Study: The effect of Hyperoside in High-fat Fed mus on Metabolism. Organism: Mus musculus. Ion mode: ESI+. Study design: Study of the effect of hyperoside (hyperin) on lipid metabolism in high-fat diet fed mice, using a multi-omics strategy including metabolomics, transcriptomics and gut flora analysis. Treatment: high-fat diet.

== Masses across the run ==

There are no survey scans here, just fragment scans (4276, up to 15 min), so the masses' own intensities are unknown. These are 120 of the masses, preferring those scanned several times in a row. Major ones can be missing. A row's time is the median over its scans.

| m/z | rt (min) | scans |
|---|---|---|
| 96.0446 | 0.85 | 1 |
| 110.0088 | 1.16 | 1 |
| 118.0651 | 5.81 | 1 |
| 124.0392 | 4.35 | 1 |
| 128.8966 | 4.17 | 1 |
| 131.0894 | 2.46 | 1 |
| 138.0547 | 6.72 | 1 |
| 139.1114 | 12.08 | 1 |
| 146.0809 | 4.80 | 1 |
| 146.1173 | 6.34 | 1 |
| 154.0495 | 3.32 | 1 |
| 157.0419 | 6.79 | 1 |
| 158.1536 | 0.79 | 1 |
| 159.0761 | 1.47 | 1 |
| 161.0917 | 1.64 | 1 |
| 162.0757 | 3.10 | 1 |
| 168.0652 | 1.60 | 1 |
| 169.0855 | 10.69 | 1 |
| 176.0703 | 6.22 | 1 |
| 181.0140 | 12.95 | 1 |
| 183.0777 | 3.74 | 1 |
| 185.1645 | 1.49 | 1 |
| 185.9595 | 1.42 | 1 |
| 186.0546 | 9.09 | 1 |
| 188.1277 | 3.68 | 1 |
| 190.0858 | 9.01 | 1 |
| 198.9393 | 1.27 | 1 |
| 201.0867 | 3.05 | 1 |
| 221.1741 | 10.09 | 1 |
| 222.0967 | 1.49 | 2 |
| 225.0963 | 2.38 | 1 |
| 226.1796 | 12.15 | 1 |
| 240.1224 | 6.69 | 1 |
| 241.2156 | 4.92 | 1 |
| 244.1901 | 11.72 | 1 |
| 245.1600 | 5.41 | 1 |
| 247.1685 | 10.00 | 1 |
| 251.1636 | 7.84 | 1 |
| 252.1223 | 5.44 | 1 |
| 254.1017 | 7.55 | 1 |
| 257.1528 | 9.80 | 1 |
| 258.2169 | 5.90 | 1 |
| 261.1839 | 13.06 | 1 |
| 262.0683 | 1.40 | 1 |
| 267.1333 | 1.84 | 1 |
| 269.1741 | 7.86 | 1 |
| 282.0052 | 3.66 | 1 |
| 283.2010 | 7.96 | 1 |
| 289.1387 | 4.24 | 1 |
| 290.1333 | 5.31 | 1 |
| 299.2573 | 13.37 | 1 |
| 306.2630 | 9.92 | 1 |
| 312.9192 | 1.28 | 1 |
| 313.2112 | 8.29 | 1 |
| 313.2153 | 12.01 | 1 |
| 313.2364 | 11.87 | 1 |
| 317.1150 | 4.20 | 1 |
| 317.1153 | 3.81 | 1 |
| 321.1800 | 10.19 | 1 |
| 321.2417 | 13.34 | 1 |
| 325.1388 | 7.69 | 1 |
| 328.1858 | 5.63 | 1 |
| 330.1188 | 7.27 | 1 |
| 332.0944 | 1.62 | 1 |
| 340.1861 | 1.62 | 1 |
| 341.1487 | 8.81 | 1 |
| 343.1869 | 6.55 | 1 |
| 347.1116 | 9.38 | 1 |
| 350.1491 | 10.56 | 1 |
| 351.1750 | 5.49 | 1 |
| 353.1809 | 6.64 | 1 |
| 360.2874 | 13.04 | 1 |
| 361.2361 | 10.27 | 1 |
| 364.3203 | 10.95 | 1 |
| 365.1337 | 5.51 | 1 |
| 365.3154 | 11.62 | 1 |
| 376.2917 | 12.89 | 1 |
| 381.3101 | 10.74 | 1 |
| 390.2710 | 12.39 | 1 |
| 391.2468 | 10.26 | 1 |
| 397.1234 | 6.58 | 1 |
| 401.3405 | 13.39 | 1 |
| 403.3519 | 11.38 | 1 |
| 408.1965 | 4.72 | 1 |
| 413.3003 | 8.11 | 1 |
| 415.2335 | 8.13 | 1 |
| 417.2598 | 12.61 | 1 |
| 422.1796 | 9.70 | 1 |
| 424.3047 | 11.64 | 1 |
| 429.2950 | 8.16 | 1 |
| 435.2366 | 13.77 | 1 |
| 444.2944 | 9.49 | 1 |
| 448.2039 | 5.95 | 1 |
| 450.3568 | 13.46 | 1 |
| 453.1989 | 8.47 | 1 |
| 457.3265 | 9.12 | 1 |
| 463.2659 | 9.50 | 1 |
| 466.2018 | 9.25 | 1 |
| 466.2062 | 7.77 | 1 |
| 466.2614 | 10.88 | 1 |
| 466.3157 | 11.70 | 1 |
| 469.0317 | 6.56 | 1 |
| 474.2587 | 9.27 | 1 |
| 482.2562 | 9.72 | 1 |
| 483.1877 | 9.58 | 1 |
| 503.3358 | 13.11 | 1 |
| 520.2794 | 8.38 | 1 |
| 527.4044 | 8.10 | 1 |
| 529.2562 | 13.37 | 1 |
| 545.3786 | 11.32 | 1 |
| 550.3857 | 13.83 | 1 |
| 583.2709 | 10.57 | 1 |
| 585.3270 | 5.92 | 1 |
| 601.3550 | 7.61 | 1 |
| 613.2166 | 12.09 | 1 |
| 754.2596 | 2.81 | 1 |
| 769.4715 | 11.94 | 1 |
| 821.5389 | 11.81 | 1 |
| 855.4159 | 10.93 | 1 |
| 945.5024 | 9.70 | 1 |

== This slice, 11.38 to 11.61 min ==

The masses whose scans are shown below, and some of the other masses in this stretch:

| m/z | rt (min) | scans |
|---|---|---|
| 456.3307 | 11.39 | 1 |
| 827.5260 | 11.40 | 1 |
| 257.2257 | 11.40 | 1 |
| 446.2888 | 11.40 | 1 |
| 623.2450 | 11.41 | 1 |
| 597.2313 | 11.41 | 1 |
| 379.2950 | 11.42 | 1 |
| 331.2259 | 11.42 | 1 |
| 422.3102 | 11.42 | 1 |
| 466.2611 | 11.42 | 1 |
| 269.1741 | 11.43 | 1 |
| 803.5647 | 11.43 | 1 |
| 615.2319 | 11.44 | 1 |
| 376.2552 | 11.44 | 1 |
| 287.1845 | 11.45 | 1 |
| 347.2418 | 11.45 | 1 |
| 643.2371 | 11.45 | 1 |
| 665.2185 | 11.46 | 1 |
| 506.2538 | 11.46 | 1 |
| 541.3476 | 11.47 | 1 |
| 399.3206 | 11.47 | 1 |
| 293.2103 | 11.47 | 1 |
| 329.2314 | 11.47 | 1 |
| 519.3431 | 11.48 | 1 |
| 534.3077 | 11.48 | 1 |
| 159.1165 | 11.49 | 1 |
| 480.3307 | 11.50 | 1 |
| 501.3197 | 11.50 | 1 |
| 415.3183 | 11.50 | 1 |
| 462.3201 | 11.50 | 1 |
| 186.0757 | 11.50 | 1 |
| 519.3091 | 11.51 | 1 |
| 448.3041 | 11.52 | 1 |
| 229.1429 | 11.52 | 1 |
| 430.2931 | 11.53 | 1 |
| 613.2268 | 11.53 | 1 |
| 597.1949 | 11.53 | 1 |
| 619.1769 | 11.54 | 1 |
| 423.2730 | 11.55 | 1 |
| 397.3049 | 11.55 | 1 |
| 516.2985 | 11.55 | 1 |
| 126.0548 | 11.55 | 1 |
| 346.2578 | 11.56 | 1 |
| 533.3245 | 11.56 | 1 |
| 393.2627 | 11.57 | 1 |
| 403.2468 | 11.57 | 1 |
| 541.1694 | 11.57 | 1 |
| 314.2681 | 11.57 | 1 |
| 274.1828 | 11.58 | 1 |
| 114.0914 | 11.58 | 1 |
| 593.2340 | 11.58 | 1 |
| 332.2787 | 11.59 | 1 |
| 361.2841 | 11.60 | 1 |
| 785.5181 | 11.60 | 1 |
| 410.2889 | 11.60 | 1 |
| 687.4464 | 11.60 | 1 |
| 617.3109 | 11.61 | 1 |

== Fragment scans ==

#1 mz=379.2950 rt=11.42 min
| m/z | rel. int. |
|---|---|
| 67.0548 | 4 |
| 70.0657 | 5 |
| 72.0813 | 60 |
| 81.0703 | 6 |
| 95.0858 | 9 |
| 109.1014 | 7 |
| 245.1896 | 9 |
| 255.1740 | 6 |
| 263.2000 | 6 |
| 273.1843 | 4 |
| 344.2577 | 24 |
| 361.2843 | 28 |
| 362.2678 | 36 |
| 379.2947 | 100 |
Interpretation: Ion C22H39N2O3+, likely [M+H]+ of C22H38N2O3; structure open.
Assigned peaks:
379.2947 = C22H39N2O3+ (precursor)
362.2678 = C22H36NO3+ (loss of NH3)
361.2843 = C22H37N2O2+ (loss of H2O)
344.2577 = C22H34NO2+ (loss of H2O + NH3)
263.2000 = C17H27O2+ (loss of C5H12N2O)
245.1896 = C17H25O+ (loss of C5H14N2O2)
109.1014 = C8H13+
95.0858 = C7H11+
81.0703 = C6H9+
72.0813 = C4H10N+
70.0657 = C4H8N+
67.0548 = C5H7+

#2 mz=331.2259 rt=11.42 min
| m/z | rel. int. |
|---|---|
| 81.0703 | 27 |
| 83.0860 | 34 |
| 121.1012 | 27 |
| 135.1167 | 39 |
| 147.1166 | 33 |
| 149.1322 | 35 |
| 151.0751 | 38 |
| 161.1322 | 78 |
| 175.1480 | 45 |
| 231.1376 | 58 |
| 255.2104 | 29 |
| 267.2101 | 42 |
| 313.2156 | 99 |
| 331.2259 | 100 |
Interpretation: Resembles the [M+H-H2O]+ spectrum of a known compound (CC(CC(=O)O)C1CCC2C3CC(O)C4CC(O)CCC4(C)C3CCC12C, m/z 361.2737); the precursor differs by -C2H6. Ion formula C21H31O3+. The formula is firmer than the structure.
Assigned peaks:
331.2259 = C21H31O3+ (precursor)
313.2156 = C21H29O2+ (loss of H2O)
231.1376 = C15H19O2+ (loss of C6H12O)
175.1480 = C13H19+ (loss of C8H12O3)
161.1322 = C12H17+ (loss of C9H14O3)
151.0751 = C9H11O2+ (loss of C12H20O)
149.1322 = C11H17+ (loss of C10H14O3)
147.1166 = C11H15+ (loss of C10H16O3)
135.1167 = C10H15+ (loss of C11H16O3)
121.1012 = C9H13+

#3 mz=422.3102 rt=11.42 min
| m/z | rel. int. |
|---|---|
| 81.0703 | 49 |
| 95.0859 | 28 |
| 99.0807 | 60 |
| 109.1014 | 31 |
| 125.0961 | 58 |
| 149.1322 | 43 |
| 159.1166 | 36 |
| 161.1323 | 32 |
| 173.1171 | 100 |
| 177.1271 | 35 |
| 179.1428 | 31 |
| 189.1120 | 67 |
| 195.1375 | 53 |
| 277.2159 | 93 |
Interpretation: Likely the lipid MG 18:1;O3 (C21H40O7, [M+NH4]+).
Assigned peaks:
277.2159 = C18H29O2+
195.1375 = C12H19O2+
189.1120 = C9H17O4+
179.1428 = C12H19O+
177.1271 = C12H17O+
173.1171 = C9H17O3+
161.1323 = C12H17+
159.1166 = C12H15+
149.1322 = C11H17+
125.0961 = C8H13O+
109.1014 = C8H13+
99.0807 = C6H11O+
95.0859 = C7H11+
81.0703 = C6H9+

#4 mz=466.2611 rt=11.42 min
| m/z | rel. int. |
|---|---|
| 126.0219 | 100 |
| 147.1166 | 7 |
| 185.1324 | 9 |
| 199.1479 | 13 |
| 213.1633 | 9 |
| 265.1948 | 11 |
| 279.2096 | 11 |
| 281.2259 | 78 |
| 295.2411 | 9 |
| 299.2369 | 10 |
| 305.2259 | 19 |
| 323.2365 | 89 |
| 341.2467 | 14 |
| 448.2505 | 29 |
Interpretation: The ion is C25H40NO5S+. Class: Steroids and steroid derivatives.
Assigned peaks:
448.2505 = C25H38NO4S+ (loss of H2O)
341.2467 = C23H33O2+ (loss of C2H7NO3S)
323.2365 = C23H31O+
305.2259 = C23H29+
299.2369 = C21H31O+ (loss of C4H9NO4S)
295.2411 = C22H31+ (loss of C3H9NO5S)
281.2259 = C21H29+ (loss of C4H11NO5S)
265.1948 = C20H25+
213.1633 = C16H21+
199.1479 = C15H19+
185.1324 = C14H17+
147.1166 = C11H15+
126.0219 = C2H8NO3S+

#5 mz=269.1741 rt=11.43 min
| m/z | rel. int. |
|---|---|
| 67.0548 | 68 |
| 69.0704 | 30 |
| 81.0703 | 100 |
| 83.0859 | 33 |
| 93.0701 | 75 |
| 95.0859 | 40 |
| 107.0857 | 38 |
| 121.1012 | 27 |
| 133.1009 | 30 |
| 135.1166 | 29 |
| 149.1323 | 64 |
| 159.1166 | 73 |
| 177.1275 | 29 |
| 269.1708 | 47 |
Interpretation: The ion is C15H25O4+.
Assigned peaks:
177.1275 = C12H17O+ (loss of C3H8O3)
159.1166 = C12H15+
149.1323 = C11H17+ (loss of C4H8O4)
135.1166 = C10H15+ (loss of C5H10O4)
133.1009 = C10H13+ (loss of C5H12O4)
121.1012 = C9H13+ (loss of C6H12O4)
107.0857 = C8H11+ (loss of C7H14O4)
95.0859 = C7H11+ (loss of C8H14O4)
93.0701 = C7H9+ (loss of C8H16O4)
83.0859 = C6H11+ (loss of C9H14O4)
81.0703 = C6H9+ (loss of C9H16O4)
69.0704 = C5H9+
67.0548 = C5H7+

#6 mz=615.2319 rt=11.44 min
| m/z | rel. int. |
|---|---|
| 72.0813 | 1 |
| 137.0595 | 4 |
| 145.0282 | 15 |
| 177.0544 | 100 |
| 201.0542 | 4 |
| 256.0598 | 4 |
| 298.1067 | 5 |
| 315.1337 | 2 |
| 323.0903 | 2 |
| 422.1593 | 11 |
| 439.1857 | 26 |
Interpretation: Best ion formula, uncertain: C34H35N2O9+.
Assigned peaks:
439.1857 = C24H27N2O6+ (loss of C10H8O3)
422.1593 = C24H24NO6+ (loss of C10H11NO3)
298.1067 = C17H16NO4+
201.0542 = C12H9O3+
177.0544 = C10H9O3+
145.0282 = C9H5O2+

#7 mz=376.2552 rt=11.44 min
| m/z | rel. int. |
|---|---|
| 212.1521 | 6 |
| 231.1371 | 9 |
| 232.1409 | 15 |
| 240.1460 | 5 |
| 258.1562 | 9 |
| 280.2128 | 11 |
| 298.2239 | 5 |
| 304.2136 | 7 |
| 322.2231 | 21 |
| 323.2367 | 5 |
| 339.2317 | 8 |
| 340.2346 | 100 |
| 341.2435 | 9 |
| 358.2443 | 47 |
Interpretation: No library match. No confident formula. Mass differences fit H2O to 358.2443, 2 H2O to 340.2346, 3 H2O to 322.2231.

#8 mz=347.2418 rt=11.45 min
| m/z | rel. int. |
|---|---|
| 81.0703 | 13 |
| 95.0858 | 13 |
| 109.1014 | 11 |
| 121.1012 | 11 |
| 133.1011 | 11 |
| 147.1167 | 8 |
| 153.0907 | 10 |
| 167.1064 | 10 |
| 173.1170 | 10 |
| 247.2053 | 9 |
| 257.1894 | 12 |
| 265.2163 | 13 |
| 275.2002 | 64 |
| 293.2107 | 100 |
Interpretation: Ion C18H35O6+, likely [M+H]+ of C18H34O6; structure open. Class: Fatty Acyls.
Assigned peaks:
293.2107 = C18H29O3+ (loss of 3 H2O)
275.2002 = C18H27O2+
265.2163 = C17H29O2+
257.1894 = C18H25O+
247.2053 = C17H27O+
173.1170 = C9H17O3+ (loss of C9H18O3)
167.1064 = C10H15O2+
153.0907 = C9H13O2+
147.1167 = C11H15+
133.1011 = C10H13+
121.1012 = C9H13+
109.1014 = C8H13+
95.0858 = C7H11+
81.0703 = C6H9+

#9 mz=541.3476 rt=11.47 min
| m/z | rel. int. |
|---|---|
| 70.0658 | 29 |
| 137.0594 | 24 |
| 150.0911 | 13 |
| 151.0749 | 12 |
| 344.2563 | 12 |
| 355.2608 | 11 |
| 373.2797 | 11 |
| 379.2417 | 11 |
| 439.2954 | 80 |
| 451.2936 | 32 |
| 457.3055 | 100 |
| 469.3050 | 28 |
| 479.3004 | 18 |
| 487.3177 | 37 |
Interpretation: Best ion formula, uncertain: C28H49N2O8+.
Assigned peaks:
487.3177 = C28H43N2O5+ (loss of 3 H2O)
479.3004 = C27H43O7+ (loss of CH6N2O)
469.3050 = C28H41N2O4+
457.3055 = C27H41N2O4+
451.2936 = C25H41NO6+•
439.2954 = C27H39N2O3+
151.0749 = C9H11O2+
150.0911 = C9H12NO+
137.0594 = C8H9O2+
70.0658 = C4H8N+

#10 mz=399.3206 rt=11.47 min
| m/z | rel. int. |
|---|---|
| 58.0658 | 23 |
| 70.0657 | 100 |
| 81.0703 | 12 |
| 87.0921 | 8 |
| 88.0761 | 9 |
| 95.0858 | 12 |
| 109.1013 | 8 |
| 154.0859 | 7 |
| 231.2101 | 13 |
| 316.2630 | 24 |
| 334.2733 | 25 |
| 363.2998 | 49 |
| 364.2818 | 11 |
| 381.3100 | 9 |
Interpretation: Ion C22H43N2O4+, likely [M+H]+ of C22H42N2O4; structure open.
Assigned peaks:
381.3100 = C22H41N2O3+ (loss of H2O)
363.2998 = C22H39N2O2+ (loss of 2 H2O)
334.2733 = C21H36NO2+
316.2630 = C21H34NO+
154.0859 = C8H12NO2+
109.1013 = C8H13+
95.0858 = C7H11+
88.0761 = C4H10NO+
87.0921 = C4H11N2+
81.0703 = C6H9+
70.0657 = C4H8N+
58.0658 = C3H8N+

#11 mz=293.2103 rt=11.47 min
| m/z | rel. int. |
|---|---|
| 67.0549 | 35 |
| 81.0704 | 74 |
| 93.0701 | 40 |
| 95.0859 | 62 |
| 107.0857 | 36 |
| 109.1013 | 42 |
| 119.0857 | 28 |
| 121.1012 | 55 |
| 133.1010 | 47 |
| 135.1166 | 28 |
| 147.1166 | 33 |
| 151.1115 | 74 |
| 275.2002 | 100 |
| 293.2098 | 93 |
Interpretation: The ion is C18H29O3+. Class: Fatty Acyls.
Assigned peaks:
293.2098 = C18H29O3+ (precursor)
275.2002 = C18H27O2+ (loss of H2O)
151.1115 = C10H15O+ (loss of C8H14O2)
147.1166 = C11H15+ (loss of C7H14O3)
135.1166 = C10H15+ (loss of C8H14O3)
133.1010 = C10H13+ (loss of C8H16O3)
121.1012 = C9H13+ (loss of C9H16O3)
119.0857 = C9H11+ (loss of C9H18O3)
109.1013 = C8H13+ (loss of C10H16O3)
107.0857 = C8H11+ (loss of C10H18O3)
95.0859 = C7H11+ (loss of C11H18O3)
93.0701 = C7H9+
81.0704 = C6H9+
67.0549 = C5H7+

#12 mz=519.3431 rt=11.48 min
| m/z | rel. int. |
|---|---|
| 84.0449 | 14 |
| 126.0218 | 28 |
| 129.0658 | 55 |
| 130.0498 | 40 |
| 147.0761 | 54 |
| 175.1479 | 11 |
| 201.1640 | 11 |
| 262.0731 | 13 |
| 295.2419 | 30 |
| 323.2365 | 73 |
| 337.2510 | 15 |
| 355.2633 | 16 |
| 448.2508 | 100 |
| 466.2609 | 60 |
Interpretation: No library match. No confident formula. By mass alone: 147.0761 C5H11N2O3+, 130.0498 C5H8NO3+, 129.0658 C5H9N2O2+, 84.0449 C4H6NO+.

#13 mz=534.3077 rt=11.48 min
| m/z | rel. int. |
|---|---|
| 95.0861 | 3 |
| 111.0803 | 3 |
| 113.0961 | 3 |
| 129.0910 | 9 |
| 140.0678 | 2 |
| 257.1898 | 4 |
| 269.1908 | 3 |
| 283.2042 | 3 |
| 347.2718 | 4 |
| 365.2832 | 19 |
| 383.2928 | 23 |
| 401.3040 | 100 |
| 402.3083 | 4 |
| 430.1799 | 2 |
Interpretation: Ion C26H48NO8S+, likely [M+NH4]+ of C26H44O8S; structure open. Some main peaks are unassigned, so the spectrum may be mixed.

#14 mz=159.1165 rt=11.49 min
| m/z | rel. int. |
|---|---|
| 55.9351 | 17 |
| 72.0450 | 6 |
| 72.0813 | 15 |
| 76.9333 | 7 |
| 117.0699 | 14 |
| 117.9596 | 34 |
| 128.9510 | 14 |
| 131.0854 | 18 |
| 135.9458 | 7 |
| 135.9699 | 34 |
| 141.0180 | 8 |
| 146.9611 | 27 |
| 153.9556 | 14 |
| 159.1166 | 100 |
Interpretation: The ion is C12H15+. Possibly formed in the source. Some main peaks are unassigned, so the spectrum may be mixed.

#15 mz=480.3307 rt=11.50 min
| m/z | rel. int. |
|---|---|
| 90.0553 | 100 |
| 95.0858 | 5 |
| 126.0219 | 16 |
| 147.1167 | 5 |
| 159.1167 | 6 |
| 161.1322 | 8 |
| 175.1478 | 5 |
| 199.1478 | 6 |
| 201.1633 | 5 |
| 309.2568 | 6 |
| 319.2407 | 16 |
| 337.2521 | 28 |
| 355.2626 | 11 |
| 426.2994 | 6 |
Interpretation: Likely Ala-CA, CC(NC(=O)CCC(C)C1CCC2C3C(O)CC4CC(O)CCC4(C)C3CC(O)C12C)C(=O)O or a close isomer (C27H45NO6, [M+H]+). Class: Steroids and steroid derivatives.
Chance of each structure for C27H45NO6 [M+H]+:
Ala-CA, CC(NC(=O)CCC(C)C1CCC2C3C(O)CC4CC(O)CCC4(C)C3CC(O)C12C)C(=O)O, p=0.17
CC(CCC(=O)NCCC(=O)O)C1CCC2C3C(O)CC4CC(O)CCC4(C)C3CC(O)C12C, p=0.03
not listed, p=0.80
Assigned peaks:
426.2994 = C27H40NO3+ (loss of 3 H2O)
355.2626 = C24H35O2+
337.2521 = C24H33O+
201.1633 = C15H21+
199.1478 = C15H19+
175.1478 = C13H19+
161.1322 = C12H17+
159.1167 = C12H15+
147.1167 = C11H15+
95.0858 = C7H11+
90.0553 = C3H8NO2+

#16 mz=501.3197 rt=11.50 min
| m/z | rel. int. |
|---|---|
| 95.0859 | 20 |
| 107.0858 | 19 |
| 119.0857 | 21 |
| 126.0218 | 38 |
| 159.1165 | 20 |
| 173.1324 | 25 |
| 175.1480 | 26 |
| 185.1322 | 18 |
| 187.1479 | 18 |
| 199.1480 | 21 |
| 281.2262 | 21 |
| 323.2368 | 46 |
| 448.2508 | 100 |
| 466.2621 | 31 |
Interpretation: The ion is C30H45O6+.
Assigned peaks:
323.2368 = C23H31O+ (loss of C7H14O5)
281.2262 = C21H29+
199.1480 = C15H19+
187.1479 = C14H19+
185.1322 = C14H17+
175.1480 = C13H19+
173.1324 = C13H17+
159.1165 = C12H15+
119.0857 = C9H11+
107.0858 = C8H11+
95.0859 = C7H11+

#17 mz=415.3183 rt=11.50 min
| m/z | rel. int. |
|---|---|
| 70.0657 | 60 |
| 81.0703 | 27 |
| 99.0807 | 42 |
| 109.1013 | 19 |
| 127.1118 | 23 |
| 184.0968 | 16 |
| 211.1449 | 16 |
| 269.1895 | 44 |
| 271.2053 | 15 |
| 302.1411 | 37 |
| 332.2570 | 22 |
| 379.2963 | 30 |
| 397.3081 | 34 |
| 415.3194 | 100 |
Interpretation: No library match. No confident formula. Mass differences fit H2O to 397.3081. By mass alone: 127.1118 C8H15O+, 109.1013 C8H13+, 99.0807 C6H11O+, 81.0703 C6H9+.

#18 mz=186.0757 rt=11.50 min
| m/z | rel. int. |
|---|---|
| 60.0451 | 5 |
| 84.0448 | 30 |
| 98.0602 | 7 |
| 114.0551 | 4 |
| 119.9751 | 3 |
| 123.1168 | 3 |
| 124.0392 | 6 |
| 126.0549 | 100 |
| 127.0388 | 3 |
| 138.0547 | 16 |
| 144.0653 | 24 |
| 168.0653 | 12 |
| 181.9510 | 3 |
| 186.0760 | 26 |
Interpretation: The ion is C8H12NO4+.
Assigned peaks:
186.0760 = C8H12NO4+ (precursor)
168.0653 = C8H10NO3+ (loss of H2O)
144.0653 = C6H10NO3+ (loss of C2H2O)
138.0547 = C7H8NO2+ (loss of CH4O2)
126.0549 = C6H8NO2+ (loss of C2H4O2)
124.0392 = C6H6NO2+ (loss of C2H6O2)
98.0602 = C5H8NO+ (loss of C3H4O3)
84.0448 = C4H6NO+ (loss of C4H6O3)
60.0451 = C2H6NO+ (loss of C6H6O3)

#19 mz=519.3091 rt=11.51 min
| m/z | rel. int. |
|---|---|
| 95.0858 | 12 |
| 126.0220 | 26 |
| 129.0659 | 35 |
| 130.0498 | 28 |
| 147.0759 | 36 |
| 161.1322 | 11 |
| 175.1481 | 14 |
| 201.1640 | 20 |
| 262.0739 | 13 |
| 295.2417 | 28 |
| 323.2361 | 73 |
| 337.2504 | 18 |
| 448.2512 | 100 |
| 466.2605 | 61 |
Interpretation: Tentatively CC(CC(=O)NCCS(=O)(=O)O)C1CCC2C3C(O)CC4CC(O)CCC4(C)C3CC(O)C12C or a related isomer (C25H43NO7S, [M+NH4]+). Class: Steroids and steroid derivatives.
Assigned peaks:
448.2512 = C25H38NO4S+
295.2417 = C22H31+
262.0739 = C10H16NO5S+
201.1640 = C15H21+
175.1481 = C13H19+
161.1322 = C12H17+
147.0759 = C5H11N2O3+
130.0498 = C5H8NO3+
129.0659 = C5H9N2O2+
126.0220 = C2H8NO3S+
95.0858 = C7H11+

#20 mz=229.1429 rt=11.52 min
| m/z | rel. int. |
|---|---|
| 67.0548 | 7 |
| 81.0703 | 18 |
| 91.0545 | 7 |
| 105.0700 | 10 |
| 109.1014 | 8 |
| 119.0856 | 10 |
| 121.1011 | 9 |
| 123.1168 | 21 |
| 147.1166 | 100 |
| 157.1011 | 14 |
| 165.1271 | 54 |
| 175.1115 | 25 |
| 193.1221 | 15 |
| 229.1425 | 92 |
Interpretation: Likely the lipid FA 12:2;O2 (C12H20O4, [M+H]+).
Assigned peaks:
229.1425 = C12H21O4+ (precursor)
193.1221 = C12H17O2+ (loss of 2 H2O)
175.1115 = C12H15O+ (loss of 3 H2O)
165.1271 = C11H17O+ (loss of CH2O2 + H2O)
157.1011 = C12H13+
147.1166 = C11H15+
123.1168 = C9H15+ (loss of C3H6O4)
121.1011 = C9H13+ (loss of C3H8O4)
119.0856 = C9H11+
109.1014 = C8H13+ (loss of C4H8O4)
105.0700 = C8H9+
91.0545 = C7H7+
81.0703 = C6H9+ (loss of C6H12O4)
67.0548 = C5H7+ (loss of C7H14O4)

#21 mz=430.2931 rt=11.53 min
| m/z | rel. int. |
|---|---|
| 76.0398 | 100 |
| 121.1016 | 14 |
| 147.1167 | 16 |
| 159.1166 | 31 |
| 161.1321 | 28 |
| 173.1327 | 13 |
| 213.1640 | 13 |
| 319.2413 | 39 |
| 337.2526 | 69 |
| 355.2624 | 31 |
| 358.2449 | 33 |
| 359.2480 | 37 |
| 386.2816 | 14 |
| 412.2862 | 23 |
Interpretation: Likely glycohyocholic acid, CC(CCC(=O)NCC(=O)O)C1CCC2C3C(O)C(O)C4CC(O)CCC4(C)C3CCC12C (C26H43NO6, [M+H-2H2O]+). Class: Steroids and steroid derivatives.
Chance of each structure for C26H43NO6 [M+H-2H2O]+:
glycohyocholic acid, CC(CCC(=O)NCC(=O)O)C1CCC2C3C(O)C(O)C4CC(O)CCC4(C)C3CCC12C, p=0.84
not listed, p=0.16
Assigned peaks:
386.2816 = C25H38O3+•
355.2624 = C24H35O2+ (loss of C2H5NO2)
337.2526 = C24H33O+ (loss of C2H7NO3)
319.2413 = C24H31+
213.1640 = C16H21+
173.1327 = C13H17+
161.1321 = C12H17+
159.1166 = C12H15+
147.1167 = C11H15+
121.1016 = C9H13+
76.0398 = C2H6NO2+

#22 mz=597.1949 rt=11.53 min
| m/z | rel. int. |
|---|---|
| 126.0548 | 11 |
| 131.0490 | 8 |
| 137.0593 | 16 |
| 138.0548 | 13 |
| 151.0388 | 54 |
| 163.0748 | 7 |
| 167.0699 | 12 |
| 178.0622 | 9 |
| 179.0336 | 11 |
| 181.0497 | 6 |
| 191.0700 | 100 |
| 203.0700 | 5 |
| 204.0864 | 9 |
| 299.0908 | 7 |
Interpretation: Best ion formula, uncertain: C31H33O12+.
Assigned peaks:
299.0908 = C17H15O5+
203.0700 = C12H11O3+
191.0700 = C11H11O3+
181.0497 = C9H9O4+
179.0336 = C9H7O4+
167.0699 = C9H11O3+
163.0748 = C10H11O2+
151.0388 = C8H7O3+
137.0593 = C8H9O2+
131.0490 = C9H7O+

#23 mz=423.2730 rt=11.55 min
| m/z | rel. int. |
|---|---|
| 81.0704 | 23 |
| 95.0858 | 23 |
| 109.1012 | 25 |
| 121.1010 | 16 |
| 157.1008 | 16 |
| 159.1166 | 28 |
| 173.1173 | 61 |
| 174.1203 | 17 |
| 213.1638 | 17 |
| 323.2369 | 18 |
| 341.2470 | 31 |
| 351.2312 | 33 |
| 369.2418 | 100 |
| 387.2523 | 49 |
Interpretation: Ion C24H39O6+, likely [M+H]+ of C24H38O6; structure open.
Assigned peaks:
387.2523 = C24H35O4+ (loss of 2 H2O)
369.2418 = C24H33O3+ (loss of 3 H2O)
351.2312 = C24H31O2+
341.2470 = C23H33O2+
323.2369 = C23H31O+
213.1638 = C16H21+
173.1173 = C9H17O3+
159.1166 = C12H15+
157.1008 = C12H13+
121.1010 = C9H13+
109.1012 = C8H13+
95.0858 = C7H11+
81.0704 = C6H9+

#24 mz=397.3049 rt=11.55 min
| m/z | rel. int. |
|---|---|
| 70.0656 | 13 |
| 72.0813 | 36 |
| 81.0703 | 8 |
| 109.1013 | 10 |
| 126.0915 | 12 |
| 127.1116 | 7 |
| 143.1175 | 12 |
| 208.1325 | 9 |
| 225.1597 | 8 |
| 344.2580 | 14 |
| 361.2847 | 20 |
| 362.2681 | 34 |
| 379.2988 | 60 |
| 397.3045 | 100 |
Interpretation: Best ion formula, uncertain: C22H41N2O4+.
Assigned peaks:
397.3045 = C22H41N2O4+ (precursor)
362.2681 = C22H36NO3+ (loss of H2O + NH3)
361.2847 = C22H37N2O2+ (loss of 2 H2O)
344.2580 = C22H34NO2+ (loss of 2 H2O + NH3)
225.1597 = C12H21N2O2+ (loss of C10H20O2)
208.1325 = C12H18NO2+ (loss of C10H23NO2)
143.1175 = C7H15N2O+
127.1116 = C8H15O+
126.0915 = C7H12NO+
109.1013 = C8H13+
81.0703 = C6H9+
72.0813 = C4H10N+
70.0656 = C4H8N+

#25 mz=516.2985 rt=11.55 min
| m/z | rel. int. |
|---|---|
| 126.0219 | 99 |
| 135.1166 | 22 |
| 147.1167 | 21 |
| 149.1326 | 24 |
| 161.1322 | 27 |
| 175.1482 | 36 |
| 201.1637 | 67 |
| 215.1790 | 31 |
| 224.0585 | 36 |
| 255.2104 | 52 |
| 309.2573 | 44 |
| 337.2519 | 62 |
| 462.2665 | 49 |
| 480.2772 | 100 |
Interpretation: Tentatively CC(CC(O)C(=O)NCCS(=O)(=O)O)C1CCC2C3C(O)CC4CC(O)CCC4(C)C3CCC12C (C26H45NO7S, [M+H]+). Class: Steroids and steroid derivatives.
Chance of each structure for C26H45NO7S [M+H]+:
CC(CC(O)C(=O)NCCS(=O)(=O)O)C1CCC2C3C(O)CC4CC(O)CCC4(C)C3CCC12C, p=0.53
not listed, p=0.47
Assigned peaks:
480.2772 = C26H42NO5S+ (loss of 2 H2O)
462.2665 = C26H40NO4S+ (loss of 3 H2O)
337.2519 = C24H33O+
309.2573 = C23H33+
255.2104 = C19H27+
224.0585 = C7H14NO5S+
215.1790 = C16H23+
201.1637 = C15H21+
175.1482 = C13H19+
161.1322 = C12H17+
149.1326 = C11H17+
147.1167 = C11H15+
135.1166 = C10H15+
126.0219 = C2H8NO3S+

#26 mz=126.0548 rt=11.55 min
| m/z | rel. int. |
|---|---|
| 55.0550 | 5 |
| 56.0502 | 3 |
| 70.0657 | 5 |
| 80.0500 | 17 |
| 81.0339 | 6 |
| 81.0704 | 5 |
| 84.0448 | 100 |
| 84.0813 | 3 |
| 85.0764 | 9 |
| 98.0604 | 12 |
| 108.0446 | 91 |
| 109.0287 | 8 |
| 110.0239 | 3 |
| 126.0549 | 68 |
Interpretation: The ion is C6H8NO2+. Possibly formed in the source.
Assigned peaks:
126.0549 = C6H8NO2+ (precursor)
109.0287 = C6H5O2+ (loss of NH3)
108.0446 = C6H6NO+ (loss of H2O)
98.0604 = C5H8NO+ (loss of CO)
84.0448 = C4H6NO+ (loss of C2H2O)
81.0339 = C5H5O+ (loss of CH3NO)
80.0500 = C5H6N+ (loss of CH2O2)
70.0657 = C4H8N+ (loss of C2O2)
55.0550 = C4H7+ (loss of C2HNO2)

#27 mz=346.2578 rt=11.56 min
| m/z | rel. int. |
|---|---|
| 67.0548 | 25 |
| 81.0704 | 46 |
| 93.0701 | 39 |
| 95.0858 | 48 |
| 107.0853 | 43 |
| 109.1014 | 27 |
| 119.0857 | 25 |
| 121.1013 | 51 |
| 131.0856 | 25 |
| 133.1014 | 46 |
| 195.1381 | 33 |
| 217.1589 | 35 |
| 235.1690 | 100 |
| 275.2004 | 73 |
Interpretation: Tentatively the lipid FA 18:2;O3 (C18H32O5, [M+NH4]+).
Assigned peaks:
275.2004 = C18H27O2+
235.1690 = C15H23O2+
217.1589 = C15H21O+
133.1014 = C10H13+
131.0856 = C10H11+
121.1013 = C9H13+
119.0857 = C9H11+
109.1014 = C8H13+
107.0853 = C8H11+
95.0858 = C7H11+
93.0701 = C7H9+
81.0704 = C6H9+
67.0548 = C5H7+

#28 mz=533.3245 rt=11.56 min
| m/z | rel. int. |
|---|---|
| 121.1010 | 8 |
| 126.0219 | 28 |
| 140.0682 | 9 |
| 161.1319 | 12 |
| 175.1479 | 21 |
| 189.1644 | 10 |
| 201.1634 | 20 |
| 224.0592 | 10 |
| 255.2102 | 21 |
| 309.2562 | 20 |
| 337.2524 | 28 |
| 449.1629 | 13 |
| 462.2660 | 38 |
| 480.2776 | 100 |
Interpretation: Appears at about the same time as scan 25, and the two masses fit one molecule, C26H45NO7S, as [M+H]+ there and [M+NH4]+ here. Tentatively CC(CC(O)C(=O)NCCS(=O)(=O)O)C1CCC2C3C(O)CC4CC(O)CCC4(C)C3CCC12C (C26H45NO7S, [M+NH4]+). Class: Steroids and steroid derivatives.
Chance of each structure for C26H45NO7S [M+NH4]+:
CC(CC(O)C(=O)NCCS(=O)(=O)O)C1CCC2C3C(O)CC4CC(O)CCC4(C)C3CCC12C, p=0.55
not listed, p=0.45
Assigned peaks:
480.2776 = C26H42NO5S+ (loss of 2 H2O + NH3)
462.2660 = C26H40NO4S+
255.2102 = C19H27+
224.0592 = C7H14NO5S+
201.1634 = C15H21+
189.1644 = C14H21+
175.1479 = C13H19+
161.1319 = C12H17+
126.0219 = C2H8NO3S+
121.1010 = C9H13+

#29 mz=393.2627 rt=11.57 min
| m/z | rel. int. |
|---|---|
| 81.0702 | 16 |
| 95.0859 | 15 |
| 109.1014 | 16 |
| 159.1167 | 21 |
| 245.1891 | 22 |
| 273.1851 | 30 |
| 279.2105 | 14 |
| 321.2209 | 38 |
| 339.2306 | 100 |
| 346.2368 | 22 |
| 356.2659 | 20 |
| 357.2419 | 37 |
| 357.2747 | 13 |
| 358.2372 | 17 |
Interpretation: Ion C23H37O5+, likely [M+H]+ of C23H36O5; structure open. Class: Steroids and steroid derivatives.
Chance of each structure for C23H36O5 [M+H]+:
20,22-dihydrodigoxigenin, CC12CCC(O)CC1CCC1C2CC(O)C2(C)C(C3COC(=O)C3)CCC12O, p=0.45
CC12CCC(O)CC1(O)CCC1C2CCC2(C)C(C3COC(=O)C3)CCC12O, p=0.13
not listed, p=0.42
Assigned peaks:
357.2419 = C23H33O3+ (loss of 2 H2O)
321.2209 = C23H29O+
279.2105 = C21H27+
273.1851 = C18H25O2+ (loss of C5H12O3)
245.1891 = C17H25O+ (loss of C6H12O4)
159.1167 = C12H15+
109.1014 = C8H13+
95.0859 = C7H11+
81.0702 = C6H9+

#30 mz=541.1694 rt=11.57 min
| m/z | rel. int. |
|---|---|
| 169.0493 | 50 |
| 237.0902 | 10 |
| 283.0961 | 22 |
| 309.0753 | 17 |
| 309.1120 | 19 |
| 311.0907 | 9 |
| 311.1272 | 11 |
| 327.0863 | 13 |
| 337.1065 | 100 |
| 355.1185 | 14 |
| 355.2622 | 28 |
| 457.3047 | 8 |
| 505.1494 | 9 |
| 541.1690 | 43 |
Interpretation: Best ion formula, uncertain: C28H29O11+.
Assigned peaks:
541.1690 = C28H29O11+ (precursor)
505.1494 = C28H25O9+ (loss of 2 H2O)
355.1185 = C20H19O6+ (loss of C8H10O5)
337.1065 = C20H17O5+
327.0863 = C18H15O6+
311.1272 = C19H19O4+
311.0907 = C18H15O5+
309.1120 = C19H17O4+
309.0753 = C18H13O5+
283.0961 = C17H15O4+
237.0902 = C16H13O2+
169.0493 = C8H9O4+

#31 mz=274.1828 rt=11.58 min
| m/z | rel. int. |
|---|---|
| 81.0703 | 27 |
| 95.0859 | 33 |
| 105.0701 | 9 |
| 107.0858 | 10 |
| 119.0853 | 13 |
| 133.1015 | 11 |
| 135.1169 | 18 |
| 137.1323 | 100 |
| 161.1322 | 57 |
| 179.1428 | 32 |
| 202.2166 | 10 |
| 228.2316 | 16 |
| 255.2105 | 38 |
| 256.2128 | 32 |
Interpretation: Best ion formula, uncertain: C14H28NO2S+.
Assigned peaks:
202.2166 = C12H28NO+ (loss of C2OS)
179.1428 = C12H19O+
161.1322 = C12H17+
137.1323 = C10H17+ (loss of C4H11NO2S)
135.1169 = C10H15+
133.1015 = C10H13+
119.0853 = C9H11+
107.0858 = C8H11+
105.0701 = C8H9+
95.0859 = C7H11+ (loss of C7H17NO2S)
81.0703 = C6H9+ (loss of C8H19NO2S)

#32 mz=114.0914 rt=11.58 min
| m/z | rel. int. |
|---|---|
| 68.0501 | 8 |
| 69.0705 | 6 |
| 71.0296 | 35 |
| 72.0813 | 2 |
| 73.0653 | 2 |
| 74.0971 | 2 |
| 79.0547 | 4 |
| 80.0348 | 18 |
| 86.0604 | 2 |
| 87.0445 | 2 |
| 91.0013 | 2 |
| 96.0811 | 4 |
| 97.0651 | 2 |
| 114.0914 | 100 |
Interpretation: Best ion formula, uncertain: C6H12NO+. This spectrum alone may not be enough to confirm it.

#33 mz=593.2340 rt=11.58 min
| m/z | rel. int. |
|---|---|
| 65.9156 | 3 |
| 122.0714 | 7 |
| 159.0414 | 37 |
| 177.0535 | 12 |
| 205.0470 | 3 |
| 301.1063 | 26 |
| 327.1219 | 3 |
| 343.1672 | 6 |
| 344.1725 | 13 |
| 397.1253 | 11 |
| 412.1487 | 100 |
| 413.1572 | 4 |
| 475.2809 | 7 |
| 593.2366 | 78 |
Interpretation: Best ion formula, uncertain: C31H38NaO10+.
Assigned peaks:
593.2366 = C31H38NaO10+ (precursor)
412.1487 = C21H25NaO7+•
397.1253 = C20H22NaO7+ (loss of C11H16O3)
343.1672 = C22H24NaO2+
301.1063 = C17H17O5+
159.0414 = C8H8NaO2+

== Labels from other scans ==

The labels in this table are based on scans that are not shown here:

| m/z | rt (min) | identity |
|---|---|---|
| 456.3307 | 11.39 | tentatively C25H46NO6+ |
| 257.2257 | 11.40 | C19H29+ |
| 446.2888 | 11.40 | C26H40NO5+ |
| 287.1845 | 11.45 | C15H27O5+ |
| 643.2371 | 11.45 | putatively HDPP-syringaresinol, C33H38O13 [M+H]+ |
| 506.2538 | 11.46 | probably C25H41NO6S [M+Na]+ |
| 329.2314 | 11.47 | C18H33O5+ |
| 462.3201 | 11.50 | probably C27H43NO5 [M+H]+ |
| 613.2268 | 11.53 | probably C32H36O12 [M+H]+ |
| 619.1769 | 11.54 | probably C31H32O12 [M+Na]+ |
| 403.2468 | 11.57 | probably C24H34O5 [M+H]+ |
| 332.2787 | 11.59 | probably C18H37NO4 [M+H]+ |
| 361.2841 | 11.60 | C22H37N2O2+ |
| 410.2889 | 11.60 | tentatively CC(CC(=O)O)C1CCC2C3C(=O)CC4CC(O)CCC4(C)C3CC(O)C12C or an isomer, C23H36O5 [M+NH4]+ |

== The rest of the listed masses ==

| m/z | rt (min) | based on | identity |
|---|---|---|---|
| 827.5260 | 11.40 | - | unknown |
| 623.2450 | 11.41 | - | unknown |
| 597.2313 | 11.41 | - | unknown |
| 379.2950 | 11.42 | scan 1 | probably C22H38N2O3 [M+H]+ |
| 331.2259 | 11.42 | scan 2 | C21H31O3+ |
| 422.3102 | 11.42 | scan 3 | likely MG 18:1;O3, C21H40O7 [M+NH4]+ |
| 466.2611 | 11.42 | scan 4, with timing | probably [M+H-2H2O]+ of the molecule that gives 519.3091 (C25H43NO7S) |
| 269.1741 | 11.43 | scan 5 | C15H25O4+ |
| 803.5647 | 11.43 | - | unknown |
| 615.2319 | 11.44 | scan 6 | tentatively C34H35N2O9+ |
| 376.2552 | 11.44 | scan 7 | unknown |
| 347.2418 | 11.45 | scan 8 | probably C18H34O6 [M+H]+ |
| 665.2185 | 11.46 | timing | probably [M+Na]+ of the molecule that gives 643.2371 (putatively HDPP-syringaresinol) |
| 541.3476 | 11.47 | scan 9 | tentatively C28H49N2O8+ |
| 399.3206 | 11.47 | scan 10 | probably C22H42N2O4 [M+H]+ |
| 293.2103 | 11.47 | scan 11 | C18H29O3+ |
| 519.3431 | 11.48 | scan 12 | unknown |
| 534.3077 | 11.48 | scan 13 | probably C26H44O8S [M+NH4]+ (the spectrum may be mixed) |
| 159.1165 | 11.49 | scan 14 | probably C12H15+ (the spectrum may be mixed) |
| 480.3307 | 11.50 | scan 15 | likely Ala-CA or an isomer, C27H45NO6 [M+H]+ |
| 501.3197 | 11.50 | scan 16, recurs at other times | C30H45O6+ (perhaps background, or a peak's tail) |
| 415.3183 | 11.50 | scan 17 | unknown |
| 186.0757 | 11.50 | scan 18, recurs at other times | C8H12NO4+ (perhaps background, or a peak's tail) |
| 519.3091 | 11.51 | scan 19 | tentatively CC(CC(=O)NCCS(=O)(=O)O)C1CCC2C3C(O)CC4CC(O)CCC4(C)C3CC(O)C12C or an isomer, C25H43NO7S [M+NH4]+ |
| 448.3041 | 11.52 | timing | probably [M+H-H2O]+ of the molecule that gives 430.2931 (likely glycohyocholic acid) |
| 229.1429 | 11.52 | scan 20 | likely FA 12:2;O2, C12H20O4 [M+H]+ |
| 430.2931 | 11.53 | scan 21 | likely glycohyocholic acid, C26H43NO6 [M+H-2H2O]+ |
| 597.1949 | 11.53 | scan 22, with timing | probably [M+H]+ of the molecule that gives 619.1769 (C31H32O12) |
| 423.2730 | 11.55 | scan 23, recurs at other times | probably C24H38O6 [M+H]+ (perhaps background, or a peak's tail) |
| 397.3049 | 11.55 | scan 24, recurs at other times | tentatively C22H41N2O4+ (perhaps background, or a peak's tail) |
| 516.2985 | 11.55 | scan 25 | tentatively CC(CC(O)C(=O)NCCS(=O)(=O)O)C1CCC2C3C(O)CC4CC(O)CCC4(C)C3CCC12C, C26H45NO7S [M+H]+ |
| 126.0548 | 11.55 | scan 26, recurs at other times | C6H8NO2+ (perhaps background, or a peak's tail) |
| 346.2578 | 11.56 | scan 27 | tentatively FA 18:2;O3, C18H32O5 [M+NH4]+ |
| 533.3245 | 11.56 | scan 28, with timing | probably [M+NH4]+ of the molecule that gives 516.2985 (C26H45NO7S) |
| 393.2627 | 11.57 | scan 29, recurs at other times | probably C23H36O5 [M+H]+ (perhaps background, or a peak's tail) |
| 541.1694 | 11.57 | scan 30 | tentatively C28H29O11+ |
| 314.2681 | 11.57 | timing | probably [M+H-H2O]+ of the molecule that gives 332.2787 (C18H37NO4) |
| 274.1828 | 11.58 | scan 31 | tentatively C14H28NO2S+ |
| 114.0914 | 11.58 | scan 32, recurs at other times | tentatively C6H12NO+ (perhaps background, or a peak's tail) |
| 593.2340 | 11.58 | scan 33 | tentatively C31H38NaO10+ |
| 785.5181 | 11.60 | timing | probably [2M+H]+ of the molecule that gives 410.2889 (C23H36O5) |
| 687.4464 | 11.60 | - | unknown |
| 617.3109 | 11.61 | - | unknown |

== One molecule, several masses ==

- At 11.45 min, 2 masses probably come from one molecule, putatively HDPP-syringaresinol (C33H38O13): 643.2371 [M+H]+ and 665.2185 [M+Na]+.
- At 11.51 min, 2 masses probably come from one molecule, tentatively CC(CC(=O)NCCS(=O)(=O)O)C1CCC2C3C(O)CC4CC(O)CCC4(C)C3CC(O)C12C or an isomer (C25H43NO7S): 519.3091 [M+NH4]+ and 466.2611 [M+H-2H2O]+.
- At 11.53 min, 2 masses probably come from one molecule, likely glycohyocholic acid (C26H43NO6): 430.2931 [M+H-2H2O]+ and 448.3041 [M+H-H2O]+.
- At 11.54 min, 2 masses probably come from one molecule, C31H32O12: 619.1769 [M+Na]+ and 597.1949 [M+H]+.
- At 11.55 min, 2 masses probably come from one molecule, tentatively CC(CC(O)C(=O)NCCS(=O)(=O)O)C1CCC2C3C(O)CC4CC(O)CCC4(C)C3CCC12C (C26H45NO7S): 516.2985 [M+H]+ and 533.3245 [M+NH4]+.
- At 11.59 min, 2 masses probably come from one molecule, C18H37NO4: 332.2787 [M+H]+ and 314.2681 [M+H-H2O]+.
- At 11.60 min, 2 masses probably come from one molecule, tentatively CC(CC(=O)O)C1CCC2C3C(=O)CC4CC(O)CCC4(C)C3CC(O)C12C or an isomer (C23H36O5): 410.2889 [M+NH4]+ and 785.5181 [2M+H]+.